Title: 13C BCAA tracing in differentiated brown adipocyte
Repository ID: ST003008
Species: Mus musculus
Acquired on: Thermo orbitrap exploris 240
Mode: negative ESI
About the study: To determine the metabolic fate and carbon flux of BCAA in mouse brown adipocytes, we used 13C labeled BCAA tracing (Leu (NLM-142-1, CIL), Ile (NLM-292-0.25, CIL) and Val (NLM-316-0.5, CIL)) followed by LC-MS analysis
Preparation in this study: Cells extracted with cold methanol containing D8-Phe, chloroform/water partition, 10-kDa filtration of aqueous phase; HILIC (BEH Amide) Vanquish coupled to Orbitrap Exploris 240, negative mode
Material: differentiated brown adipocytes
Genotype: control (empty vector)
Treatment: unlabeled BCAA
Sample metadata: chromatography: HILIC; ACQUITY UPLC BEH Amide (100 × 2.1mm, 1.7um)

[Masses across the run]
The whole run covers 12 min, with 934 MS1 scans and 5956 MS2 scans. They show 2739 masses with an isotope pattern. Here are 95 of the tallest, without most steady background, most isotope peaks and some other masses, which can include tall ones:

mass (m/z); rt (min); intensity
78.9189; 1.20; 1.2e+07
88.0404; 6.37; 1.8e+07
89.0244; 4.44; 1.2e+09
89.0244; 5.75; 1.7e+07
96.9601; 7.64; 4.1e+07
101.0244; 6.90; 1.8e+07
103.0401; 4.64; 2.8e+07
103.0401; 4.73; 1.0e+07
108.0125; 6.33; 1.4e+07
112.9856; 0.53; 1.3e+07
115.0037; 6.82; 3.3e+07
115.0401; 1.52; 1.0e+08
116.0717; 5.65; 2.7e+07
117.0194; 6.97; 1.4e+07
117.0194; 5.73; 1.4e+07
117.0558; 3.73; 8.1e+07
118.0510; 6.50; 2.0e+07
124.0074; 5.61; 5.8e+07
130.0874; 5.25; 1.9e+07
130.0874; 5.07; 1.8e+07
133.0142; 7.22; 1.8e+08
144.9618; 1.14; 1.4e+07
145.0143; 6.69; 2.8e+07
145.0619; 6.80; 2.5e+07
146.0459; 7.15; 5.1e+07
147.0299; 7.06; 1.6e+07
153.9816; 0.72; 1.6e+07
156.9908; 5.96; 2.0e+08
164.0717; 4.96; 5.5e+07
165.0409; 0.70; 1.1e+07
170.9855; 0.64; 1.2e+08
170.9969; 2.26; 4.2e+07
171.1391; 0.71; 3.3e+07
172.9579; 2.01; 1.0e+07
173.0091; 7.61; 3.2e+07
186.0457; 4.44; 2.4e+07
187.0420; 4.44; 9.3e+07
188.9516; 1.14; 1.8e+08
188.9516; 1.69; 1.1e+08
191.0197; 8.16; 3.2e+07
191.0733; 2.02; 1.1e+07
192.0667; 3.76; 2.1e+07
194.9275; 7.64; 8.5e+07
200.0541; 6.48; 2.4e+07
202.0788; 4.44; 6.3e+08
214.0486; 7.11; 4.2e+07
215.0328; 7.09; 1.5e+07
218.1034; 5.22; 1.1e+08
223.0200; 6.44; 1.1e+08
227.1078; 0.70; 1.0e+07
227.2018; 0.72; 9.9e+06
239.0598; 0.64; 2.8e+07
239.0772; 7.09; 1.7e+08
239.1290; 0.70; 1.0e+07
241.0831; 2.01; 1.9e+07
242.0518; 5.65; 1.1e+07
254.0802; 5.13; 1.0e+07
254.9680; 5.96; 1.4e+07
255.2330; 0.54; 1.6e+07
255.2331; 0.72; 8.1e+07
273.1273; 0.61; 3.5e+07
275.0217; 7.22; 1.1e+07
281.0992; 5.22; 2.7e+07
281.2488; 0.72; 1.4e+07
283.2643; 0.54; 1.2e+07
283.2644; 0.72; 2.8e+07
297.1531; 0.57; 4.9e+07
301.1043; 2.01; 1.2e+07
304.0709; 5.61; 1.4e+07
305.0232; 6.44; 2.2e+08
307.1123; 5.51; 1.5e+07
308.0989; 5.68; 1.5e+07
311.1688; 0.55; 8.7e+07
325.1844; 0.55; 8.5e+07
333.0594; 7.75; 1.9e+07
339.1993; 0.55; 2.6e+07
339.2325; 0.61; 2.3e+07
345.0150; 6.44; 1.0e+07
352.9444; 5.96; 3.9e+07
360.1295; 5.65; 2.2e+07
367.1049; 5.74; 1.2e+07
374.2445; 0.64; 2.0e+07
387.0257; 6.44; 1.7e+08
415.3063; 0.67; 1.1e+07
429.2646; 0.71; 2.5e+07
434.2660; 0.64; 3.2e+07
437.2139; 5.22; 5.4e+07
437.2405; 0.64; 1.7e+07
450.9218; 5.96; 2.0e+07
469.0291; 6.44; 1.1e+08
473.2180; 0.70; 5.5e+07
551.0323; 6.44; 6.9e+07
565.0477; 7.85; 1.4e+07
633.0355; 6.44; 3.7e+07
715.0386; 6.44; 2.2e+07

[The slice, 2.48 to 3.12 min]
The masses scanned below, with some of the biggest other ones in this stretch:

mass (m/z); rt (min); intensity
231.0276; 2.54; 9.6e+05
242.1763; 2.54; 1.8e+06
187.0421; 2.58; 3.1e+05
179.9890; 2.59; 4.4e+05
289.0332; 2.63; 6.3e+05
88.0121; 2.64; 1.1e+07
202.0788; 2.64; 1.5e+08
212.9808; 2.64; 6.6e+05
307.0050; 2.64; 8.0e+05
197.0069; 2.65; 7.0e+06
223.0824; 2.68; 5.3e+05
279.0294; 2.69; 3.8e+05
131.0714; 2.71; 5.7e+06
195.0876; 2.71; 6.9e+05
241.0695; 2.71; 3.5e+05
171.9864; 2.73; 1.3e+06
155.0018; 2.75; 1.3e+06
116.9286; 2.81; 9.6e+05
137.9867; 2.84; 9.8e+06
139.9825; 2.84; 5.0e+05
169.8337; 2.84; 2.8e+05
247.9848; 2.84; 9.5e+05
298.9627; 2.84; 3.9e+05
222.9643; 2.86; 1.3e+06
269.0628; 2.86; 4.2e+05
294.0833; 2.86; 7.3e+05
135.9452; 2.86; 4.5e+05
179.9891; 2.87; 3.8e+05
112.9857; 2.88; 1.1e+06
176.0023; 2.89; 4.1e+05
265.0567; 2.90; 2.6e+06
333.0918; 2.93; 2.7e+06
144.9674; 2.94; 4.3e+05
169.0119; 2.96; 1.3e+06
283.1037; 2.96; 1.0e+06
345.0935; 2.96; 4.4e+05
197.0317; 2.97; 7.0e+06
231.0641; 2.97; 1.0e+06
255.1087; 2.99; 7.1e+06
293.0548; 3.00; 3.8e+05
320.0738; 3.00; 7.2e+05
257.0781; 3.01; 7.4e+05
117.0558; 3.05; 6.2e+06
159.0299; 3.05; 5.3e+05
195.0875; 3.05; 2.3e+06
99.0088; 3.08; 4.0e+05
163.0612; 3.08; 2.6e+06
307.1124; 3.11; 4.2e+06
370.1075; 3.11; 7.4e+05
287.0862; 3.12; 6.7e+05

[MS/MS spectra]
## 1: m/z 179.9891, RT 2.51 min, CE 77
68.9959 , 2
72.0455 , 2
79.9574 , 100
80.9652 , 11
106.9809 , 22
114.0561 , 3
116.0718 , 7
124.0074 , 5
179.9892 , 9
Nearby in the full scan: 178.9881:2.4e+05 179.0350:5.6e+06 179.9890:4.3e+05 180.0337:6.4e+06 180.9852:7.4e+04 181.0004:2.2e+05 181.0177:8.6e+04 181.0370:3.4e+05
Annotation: Ranked ion formulas (unconfirmed): C4H7NO3PS-, score 0.63. The first would be C4H8NO3PS as [M-H]-. The spectrum may be mixed.

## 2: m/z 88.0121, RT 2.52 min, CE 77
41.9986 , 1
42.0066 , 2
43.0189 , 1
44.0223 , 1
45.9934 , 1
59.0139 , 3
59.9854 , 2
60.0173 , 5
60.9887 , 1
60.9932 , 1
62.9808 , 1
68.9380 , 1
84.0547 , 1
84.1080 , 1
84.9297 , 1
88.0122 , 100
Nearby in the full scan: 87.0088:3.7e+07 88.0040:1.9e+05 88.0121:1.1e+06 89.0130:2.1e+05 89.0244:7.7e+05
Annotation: The ion is C3H3O3-. What was isolated is the M+1 isotope of that ion.

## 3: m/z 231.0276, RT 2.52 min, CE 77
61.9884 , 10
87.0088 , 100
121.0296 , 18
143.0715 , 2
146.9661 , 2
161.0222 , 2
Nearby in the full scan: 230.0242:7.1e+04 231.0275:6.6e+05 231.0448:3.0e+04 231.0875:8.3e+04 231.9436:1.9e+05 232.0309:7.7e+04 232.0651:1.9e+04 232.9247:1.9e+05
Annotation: Best ion formula, uncertain: C6H12ClO7-. Another ion of the same compound would help confirm this. Estimated probability 0.76.
Fragment ions: 87.0088 C3H3O3-

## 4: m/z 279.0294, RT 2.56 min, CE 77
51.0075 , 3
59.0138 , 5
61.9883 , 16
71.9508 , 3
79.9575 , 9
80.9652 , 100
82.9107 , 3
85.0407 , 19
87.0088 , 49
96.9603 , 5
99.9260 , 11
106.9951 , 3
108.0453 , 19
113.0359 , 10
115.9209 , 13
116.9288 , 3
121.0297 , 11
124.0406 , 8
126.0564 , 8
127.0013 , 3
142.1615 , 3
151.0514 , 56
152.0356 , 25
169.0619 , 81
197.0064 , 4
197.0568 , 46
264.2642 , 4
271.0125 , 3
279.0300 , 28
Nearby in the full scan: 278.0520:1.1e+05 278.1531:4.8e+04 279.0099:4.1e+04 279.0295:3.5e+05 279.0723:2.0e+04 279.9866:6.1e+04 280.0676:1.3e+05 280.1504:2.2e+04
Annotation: Ranked ion formulas (unconfirmed): C8H11N2O7S-, score 0.78. Assuming C8H11N2O7S-: fragment formulas: 197.0568 C8H9N2O4-, 169.0619 C7H9N2O3-, 152.0356 C7H6NO3-, 151.0514 C7H7N2O2-, 126.0564 C6H8NO2-, 124.0406 C6H6NO2-, 121.0297 C7H5O2-, 113.0359 C4H5N2O2-, 108.0453 C6H6NO-, 96.9603 HO4S-, 87.0088 C3H3O3-, 85.0407 C3H5N2O-, 80.9652 HO3S-, 59.0138 C2H3O2-.

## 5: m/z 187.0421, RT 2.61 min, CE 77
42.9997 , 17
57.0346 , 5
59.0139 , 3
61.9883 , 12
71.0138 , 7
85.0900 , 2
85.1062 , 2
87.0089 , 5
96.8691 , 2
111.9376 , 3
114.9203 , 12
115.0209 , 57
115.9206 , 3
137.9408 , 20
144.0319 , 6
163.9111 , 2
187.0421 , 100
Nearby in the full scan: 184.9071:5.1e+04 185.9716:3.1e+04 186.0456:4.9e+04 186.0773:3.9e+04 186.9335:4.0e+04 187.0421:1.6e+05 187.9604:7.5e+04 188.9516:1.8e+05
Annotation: Small ions: 87.0089 C3H3O3-, 71.0138 C3H3O2-, 59.0139 C2H3O2-, 57.0346 C3H5O-.

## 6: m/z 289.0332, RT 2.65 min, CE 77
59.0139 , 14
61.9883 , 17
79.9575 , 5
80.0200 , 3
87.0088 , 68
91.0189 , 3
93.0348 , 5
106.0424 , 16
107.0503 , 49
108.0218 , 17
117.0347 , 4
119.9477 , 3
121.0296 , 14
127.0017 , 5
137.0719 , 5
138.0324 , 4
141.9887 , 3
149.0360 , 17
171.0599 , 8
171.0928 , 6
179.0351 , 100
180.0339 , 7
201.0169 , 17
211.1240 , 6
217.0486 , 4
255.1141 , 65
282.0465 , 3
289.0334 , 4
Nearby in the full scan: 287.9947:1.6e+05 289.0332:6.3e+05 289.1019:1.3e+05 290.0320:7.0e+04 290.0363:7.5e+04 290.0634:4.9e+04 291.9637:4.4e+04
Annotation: Small ions: 137.0719 C7H9N2O-, 107.0503 C7H7O-, 87.0088 C3H3O3-, 59.0139 C2H3O2-.

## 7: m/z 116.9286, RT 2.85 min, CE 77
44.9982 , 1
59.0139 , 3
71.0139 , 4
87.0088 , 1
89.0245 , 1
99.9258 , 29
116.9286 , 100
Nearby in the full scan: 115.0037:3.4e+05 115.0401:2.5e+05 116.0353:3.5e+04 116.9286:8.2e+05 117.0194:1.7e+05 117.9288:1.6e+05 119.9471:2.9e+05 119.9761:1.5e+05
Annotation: No annotation.

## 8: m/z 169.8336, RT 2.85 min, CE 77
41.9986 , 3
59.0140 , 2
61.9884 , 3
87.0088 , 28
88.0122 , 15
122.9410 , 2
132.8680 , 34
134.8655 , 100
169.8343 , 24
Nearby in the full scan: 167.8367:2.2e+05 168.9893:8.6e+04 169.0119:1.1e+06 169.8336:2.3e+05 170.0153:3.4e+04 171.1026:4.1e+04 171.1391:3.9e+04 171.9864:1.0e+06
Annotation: Likely inorganic or metal-containing ion. Estimated probability 0.80.

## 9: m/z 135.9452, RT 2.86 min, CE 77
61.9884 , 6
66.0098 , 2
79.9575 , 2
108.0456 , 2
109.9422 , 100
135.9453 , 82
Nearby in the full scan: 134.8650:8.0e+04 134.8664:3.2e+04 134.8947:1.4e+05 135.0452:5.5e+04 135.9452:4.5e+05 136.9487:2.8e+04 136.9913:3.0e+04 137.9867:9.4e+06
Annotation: Likely inorganic or metal-containing ion. Estimated probability 0.80.

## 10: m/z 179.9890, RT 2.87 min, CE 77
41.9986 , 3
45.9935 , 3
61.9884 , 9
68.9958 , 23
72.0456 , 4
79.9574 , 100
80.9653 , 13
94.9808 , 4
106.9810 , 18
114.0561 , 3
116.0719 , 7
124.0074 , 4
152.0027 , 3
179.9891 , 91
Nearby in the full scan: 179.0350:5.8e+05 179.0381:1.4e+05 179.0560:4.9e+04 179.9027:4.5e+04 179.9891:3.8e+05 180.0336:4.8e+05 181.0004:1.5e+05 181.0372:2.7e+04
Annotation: Ranked ion formulas (unconfirmed): C4H7NO3PS-, score 0.48. The spectrum may be mixed.

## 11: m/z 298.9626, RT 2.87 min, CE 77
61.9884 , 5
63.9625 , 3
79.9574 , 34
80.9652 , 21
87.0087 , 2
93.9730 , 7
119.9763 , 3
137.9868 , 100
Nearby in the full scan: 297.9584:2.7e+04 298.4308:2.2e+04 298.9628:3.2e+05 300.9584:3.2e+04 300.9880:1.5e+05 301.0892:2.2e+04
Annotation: Likely inorganic or metal-containing ion. Estimated probability 0.80.

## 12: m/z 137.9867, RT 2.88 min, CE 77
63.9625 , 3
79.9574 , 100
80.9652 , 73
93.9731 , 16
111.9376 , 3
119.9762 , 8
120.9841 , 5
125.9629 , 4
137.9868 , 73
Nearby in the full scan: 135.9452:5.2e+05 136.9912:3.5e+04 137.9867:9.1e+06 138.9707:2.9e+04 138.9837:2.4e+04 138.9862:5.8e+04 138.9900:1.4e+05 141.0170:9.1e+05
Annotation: [M-H]- of C2H5NO4S; best candidate, uncertain: 2-nitrosoethanesulfonic acid, O=NCCS(=O)(=O)O. Estimated probability 0.52. Class: Organic sulfonic acids and derivatives.
Candidates for C2H5NO4S [M-H]-, with the chance of each: 2-nitrosoethanesulfonic acid, O=NCCS(=O)(=O)O (0.52) | not listed (0.48)
Fragment ions: 137.9868 C2H4NO4S- (precursor) | 119.9762 C2H2NO3S- | 80.9652 HO3S-

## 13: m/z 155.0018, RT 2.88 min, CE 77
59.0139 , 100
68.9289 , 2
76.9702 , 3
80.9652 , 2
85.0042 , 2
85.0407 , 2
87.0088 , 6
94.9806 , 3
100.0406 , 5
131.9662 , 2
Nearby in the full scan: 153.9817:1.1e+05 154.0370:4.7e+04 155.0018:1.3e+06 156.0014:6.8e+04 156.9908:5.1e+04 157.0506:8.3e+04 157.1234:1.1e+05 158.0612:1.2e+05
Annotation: [M+CH3COO]- of CH4O3S; best candidate, uncertain: Methanesulfonic acid, CS(=O)(=O)O. Another ion of the same compound would help confirm this. Estimated probability 0.69.
Fragment ions: 87.0088 C3H3O3- | 59.0139 C2H3O2-

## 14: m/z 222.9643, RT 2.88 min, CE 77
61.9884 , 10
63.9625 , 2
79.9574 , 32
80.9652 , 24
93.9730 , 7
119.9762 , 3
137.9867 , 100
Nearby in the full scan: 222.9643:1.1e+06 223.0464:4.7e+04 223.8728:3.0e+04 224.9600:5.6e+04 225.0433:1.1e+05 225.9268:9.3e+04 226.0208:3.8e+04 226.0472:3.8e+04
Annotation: Likely inorganic or metal-containing ion. Estimated probability 0.80.

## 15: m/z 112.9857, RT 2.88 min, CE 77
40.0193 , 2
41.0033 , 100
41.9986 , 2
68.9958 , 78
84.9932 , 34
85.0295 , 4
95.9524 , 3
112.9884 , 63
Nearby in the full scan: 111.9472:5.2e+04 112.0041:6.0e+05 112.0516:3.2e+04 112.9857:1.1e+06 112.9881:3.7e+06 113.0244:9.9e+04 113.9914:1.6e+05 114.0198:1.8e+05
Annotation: Neutral losses: CO2 to 68.9958. Small ions: 41.0033 C2HO-.

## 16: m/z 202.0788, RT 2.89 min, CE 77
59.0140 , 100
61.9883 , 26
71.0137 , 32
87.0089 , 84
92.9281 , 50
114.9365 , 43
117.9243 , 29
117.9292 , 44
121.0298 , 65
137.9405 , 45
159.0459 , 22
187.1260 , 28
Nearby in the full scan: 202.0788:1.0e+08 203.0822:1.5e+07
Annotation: Unknown.

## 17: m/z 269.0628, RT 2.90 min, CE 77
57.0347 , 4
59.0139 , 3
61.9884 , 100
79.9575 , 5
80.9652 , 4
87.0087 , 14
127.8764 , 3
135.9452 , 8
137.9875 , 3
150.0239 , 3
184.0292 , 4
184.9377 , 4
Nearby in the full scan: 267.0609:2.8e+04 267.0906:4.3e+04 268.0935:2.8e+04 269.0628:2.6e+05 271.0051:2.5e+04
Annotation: Ranked ion formulas (unconfirmed): C7H13N2O9-, score 0.37; C8H17N2O4S2-, score 0.08. Small ions: 87.0087 C3H3O3-.

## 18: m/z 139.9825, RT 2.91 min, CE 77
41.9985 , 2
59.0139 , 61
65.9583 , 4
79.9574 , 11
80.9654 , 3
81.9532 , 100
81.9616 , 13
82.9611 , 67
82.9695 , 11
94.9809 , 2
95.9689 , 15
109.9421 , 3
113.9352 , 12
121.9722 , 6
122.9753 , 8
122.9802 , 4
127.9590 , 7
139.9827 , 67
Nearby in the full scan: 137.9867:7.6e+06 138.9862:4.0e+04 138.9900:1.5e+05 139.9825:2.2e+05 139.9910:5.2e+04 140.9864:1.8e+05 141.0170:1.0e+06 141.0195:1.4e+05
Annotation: Likely inorganic or metal-containing ion. Estimated probability 0.80.

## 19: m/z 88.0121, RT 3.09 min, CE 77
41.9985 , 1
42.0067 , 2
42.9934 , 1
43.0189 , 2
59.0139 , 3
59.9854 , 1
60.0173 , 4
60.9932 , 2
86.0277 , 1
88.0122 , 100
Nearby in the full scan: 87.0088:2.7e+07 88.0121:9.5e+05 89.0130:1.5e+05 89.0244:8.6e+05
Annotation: The ion is C3H3O3-. What was isolated is the M+1 isotope of that ion.

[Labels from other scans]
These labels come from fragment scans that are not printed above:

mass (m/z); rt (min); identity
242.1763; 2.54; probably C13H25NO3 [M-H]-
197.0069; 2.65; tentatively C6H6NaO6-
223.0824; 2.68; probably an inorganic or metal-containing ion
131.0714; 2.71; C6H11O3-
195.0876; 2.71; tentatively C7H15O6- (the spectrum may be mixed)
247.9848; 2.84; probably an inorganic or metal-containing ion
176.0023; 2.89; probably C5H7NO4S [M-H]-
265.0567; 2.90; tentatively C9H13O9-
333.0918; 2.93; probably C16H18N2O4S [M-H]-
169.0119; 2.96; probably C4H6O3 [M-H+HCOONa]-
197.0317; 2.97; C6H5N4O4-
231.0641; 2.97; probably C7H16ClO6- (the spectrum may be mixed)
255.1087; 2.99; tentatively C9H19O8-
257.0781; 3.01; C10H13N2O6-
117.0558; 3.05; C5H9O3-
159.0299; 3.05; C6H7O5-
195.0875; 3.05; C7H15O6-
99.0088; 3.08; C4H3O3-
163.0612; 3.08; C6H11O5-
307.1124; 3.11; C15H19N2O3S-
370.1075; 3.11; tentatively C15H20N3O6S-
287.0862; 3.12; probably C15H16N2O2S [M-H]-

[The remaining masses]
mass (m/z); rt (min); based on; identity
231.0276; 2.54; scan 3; tentatively C6H12ClO7-
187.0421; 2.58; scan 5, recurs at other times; unlabelled (perhaps background, or a peak's tail)
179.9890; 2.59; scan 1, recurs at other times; unlabelled (perhaps background, or a peak's tail)
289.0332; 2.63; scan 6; unlabelled
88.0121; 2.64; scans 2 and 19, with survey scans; probably an isotope peak of 87.0087
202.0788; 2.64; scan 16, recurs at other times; unlabelled (perhaps background, or a peak's tail)
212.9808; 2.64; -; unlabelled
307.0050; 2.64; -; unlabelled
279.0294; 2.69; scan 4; unlabelled
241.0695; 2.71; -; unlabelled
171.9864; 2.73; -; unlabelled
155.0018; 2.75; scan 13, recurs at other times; tentatively Methanesulfonic acid, CH4O3S [M+CH3COO]-, usually a lab contaminant (perhaps background, or a peak's tail)
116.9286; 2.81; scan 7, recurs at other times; unlabelled (perhaps background, or a peak's tail)
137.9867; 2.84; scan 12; tentatively 2-nitrosoethanesulfonic acid, C2H5NO4S [M-H]-
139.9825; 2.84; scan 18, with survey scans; probably an isotope peak of 137.9867
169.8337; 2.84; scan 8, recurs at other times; probably an inorganic or metal-containing ion (perhaps background, or a peak's tail)
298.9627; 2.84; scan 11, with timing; probably [2M+Na-2H]- of the molecule that gives 137.9867 (tentatively 2-nitrosoethanesulfonic acid)
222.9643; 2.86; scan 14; probably an inorganic or metal-containing ion
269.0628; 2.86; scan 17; unlabelled
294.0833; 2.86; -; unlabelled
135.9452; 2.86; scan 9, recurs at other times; probably an inorganic or metal-containing ion (perhaps background, or a peak's tail)
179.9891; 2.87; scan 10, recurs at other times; unlabelled (perhaps background, or a peak's tail)
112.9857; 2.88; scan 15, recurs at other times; unlabelled (perhaps background, or a peak's tail)
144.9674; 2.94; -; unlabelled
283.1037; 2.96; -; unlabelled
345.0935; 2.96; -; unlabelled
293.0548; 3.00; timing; probably [M+Cl]- of the molecule that gives 257.0781 (C10H14N2O6)
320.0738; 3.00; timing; probably [M+NO3]- of the molecule that gives 257.0781 (C10H14N2O6)

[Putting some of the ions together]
- At 2.84 min, 2 masses probably come from one molecule, tentatively 2-nitrosoethanesulfonic acid (C2H5NO4S): 137.9867 [M-H]- and 298.9627 [2M+Na-2H]-.
- At 3.01 min, 3 masses probably come from one molecule, C10H14N2O6: 257.0781 [M-H]-, 293.0548 [M+Cl]- and 320.0738 [M+NO3]-.